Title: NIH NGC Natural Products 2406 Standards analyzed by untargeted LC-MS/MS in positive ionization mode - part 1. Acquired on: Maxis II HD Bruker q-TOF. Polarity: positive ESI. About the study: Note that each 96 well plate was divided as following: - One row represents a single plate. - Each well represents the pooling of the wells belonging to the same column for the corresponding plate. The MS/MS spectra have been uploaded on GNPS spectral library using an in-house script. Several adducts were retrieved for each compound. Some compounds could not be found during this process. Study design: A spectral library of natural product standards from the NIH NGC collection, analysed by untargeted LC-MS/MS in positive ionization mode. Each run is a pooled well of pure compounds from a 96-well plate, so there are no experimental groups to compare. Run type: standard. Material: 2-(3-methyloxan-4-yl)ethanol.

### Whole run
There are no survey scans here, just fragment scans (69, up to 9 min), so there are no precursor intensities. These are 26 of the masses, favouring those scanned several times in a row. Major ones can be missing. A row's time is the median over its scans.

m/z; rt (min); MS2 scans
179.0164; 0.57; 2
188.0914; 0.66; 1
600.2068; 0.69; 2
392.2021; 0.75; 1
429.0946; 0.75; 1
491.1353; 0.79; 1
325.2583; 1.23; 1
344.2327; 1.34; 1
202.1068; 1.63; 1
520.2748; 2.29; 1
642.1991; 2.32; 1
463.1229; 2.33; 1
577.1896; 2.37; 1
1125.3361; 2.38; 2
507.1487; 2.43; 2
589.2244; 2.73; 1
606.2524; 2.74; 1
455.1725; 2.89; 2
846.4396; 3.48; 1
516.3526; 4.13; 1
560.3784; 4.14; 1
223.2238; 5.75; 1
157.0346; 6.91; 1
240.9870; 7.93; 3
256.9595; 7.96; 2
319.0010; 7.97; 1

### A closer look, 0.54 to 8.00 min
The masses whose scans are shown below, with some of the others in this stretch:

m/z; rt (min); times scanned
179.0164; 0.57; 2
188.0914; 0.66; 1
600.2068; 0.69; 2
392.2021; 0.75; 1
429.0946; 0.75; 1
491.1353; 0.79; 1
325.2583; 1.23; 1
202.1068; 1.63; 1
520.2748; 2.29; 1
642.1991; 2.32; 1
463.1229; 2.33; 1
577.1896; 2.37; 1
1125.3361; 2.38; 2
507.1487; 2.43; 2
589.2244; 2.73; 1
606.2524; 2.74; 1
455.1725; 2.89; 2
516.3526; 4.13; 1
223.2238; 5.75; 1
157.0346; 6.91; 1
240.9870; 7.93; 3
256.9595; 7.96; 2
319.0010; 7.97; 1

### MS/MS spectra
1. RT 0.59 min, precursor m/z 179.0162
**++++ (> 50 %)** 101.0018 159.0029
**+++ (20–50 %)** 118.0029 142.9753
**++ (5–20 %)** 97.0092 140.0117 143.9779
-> Best ion formula, uncertain: C4H12NaO2S2+. This scan alone may not settle the call.

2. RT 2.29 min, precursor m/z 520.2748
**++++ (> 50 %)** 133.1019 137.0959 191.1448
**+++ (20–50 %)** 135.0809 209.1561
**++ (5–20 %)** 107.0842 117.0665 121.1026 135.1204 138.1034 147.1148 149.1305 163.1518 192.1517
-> C24H42NO11+; most likely C24H38O11 as [M+NH4]+. No structure assigned.
Peak assignments:
  m/z 209.1561 C13H21O2+
  m/z 191.1448 C13H19O+
  m/z 137.0959 C9H13O+
  m/z 135.0809 C9H11O+
  m/z 133.1019 C10H13+
  m/z 121.1026 C9H13+
  m/z 107.0842 C8H11+
Possible structures for C24H38O11 [M+NH4]+ (probability):
  CC1=C(C=CC(C)OC2OC(CO)C(O)C(O)C2OC2OCC(O)(CO)C2O)C(C)(C)CC(=O)C1 (22%)
  Eriojaposide A, CC1=CC(=O)CC(C)(C)C1C=CC(C)OC1OC(COC2OCC(O)C(O)C2O)C(O)C(O)C1O (16%)
  CC1=CC(=O)CC(C)(C)C1C=CC(C)OC1OC(CO)C(O)C(O)C1OC1OCC(O)(CO)C1O (6%)
  CC1=CC(=O)CC(C)(C)C1C=CC(C)OC1OC(COC2OC(CO)C(O)C2O)C(O)C(O)C1O (4%)
  something else (52%)

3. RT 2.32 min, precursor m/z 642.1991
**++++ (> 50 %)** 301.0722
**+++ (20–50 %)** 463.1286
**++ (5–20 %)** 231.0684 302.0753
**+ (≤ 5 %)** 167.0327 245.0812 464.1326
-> C28H36NO16+; most likely C28H32O16 as [M+NH4]+. No structure assigned.
Peak assignments:
  m/z 301.0722 C16H13O6+

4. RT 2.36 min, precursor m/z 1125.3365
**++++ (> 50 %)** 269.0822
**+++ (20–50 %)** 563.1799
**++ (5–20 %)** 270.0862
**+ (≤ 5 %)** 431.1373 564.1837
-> Best ion formula, uncertain: C54H61O26+. This ion alone may not settle the call.
Peak assignments:
  m/z 269.0822 C16H13O4+

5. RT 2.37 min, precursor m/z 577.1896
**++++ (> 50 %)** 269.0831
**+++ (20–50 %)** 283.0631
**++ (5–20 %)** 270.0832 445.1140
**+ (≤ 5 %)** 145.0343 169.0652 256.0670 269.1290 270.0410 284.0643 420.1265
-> Best ion formula, uncertain: C28H33O13+.
Peak assignments:
  m/z 445.1140 C22H21O10+
  m/z 269.0831 C16H13O4+

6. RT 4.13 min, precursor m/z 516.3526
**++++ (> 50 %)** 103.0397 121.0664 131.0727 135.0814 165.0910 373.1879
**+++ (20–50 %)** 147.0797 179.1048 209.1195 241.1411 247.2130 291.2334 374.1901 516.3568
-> Best ion formula, uncertain: C27H50NO8+.
Peak assignments:
  m/z 516.3568 C27H50NO8+ (precursor)
  m/z 373.1879 C18H29O8+
  m/z 291.2334 C19H31O2+
  m/z 241.1411 C13H21O4+
  m/z 179.1048 C11H15O2+
  m/z 165.0910 C10H13O2+
  m/z 147.0797 C10H11O+
  m/z 135.0814 C9H11O+
  m/z 121.0664 C8H9O+
  m/z 103.0397 C4H7O3+

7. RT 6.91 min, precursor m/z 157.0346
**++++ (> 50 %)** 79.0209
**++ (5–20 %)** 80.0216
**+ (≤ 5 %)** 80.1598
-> Best ion formula, uncertain: C4H13O2S2+. Class: Sulfoxides.
Peak assignments:
  m/z 79.0209 C2H7OS+ (C2H6OS lost)

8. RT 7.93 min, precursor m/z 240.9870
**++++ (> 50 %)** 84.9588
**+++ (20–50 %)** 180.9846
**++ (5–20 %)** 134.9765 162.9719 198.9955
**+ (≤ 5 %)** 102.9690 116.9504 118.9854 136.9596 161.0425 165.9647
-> Likely inorganic or metal-containing ion.

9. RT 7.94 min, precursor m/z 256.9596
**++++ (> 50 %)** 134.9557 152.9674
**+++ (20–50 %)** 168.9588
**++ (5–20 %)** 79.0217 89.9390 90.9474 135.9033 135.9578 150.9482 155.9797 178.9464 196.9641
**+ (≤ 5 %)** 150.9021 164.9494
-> Likely inorganic or metal-containing ion.

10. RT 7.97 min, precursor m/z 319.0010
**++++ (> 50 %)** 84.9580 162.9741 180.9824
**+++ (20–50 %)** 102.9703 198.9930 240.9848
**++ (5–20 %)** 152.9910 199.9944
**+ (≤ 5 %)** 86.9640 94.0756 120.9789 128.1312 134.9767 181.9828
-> Likely inorganic or metal-containing ion.

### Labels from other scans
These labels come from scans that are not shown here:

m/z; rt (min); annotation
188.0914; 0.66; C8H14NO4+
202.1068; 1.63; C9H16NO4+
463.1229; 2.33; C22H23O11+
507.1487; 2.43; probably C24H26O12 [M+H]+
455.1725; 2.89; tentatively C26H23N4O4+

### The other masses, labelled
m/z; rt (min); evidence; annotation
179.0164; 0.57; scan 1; tentatively C4H12NaO2S2+
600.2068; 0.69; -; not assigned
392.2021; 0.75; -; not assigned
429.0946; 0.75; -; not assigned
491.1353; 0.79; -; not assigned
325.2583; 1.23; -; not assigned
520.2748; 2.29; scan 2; probably C24H38O11 [M+NH4]+
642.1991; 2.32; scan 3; probably C28H32O16 [M+NH4]+
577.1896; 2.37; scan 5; tentatively C28H33O13+
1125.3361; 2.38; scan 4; tentatively C54H61O26+
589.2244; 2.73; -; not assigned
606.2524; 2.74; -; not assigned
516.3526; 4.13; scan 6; tentatively C27H50NO8+
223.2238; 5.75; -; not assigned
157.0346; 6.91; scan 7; tentatively C4H13O2S2+
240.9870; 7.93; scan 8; probably an inorganic or metal-containing ion
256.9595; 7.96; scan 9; probably an inorganic or metal-containing ion
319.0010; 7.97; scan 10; probably an inorganic or metal-containing ion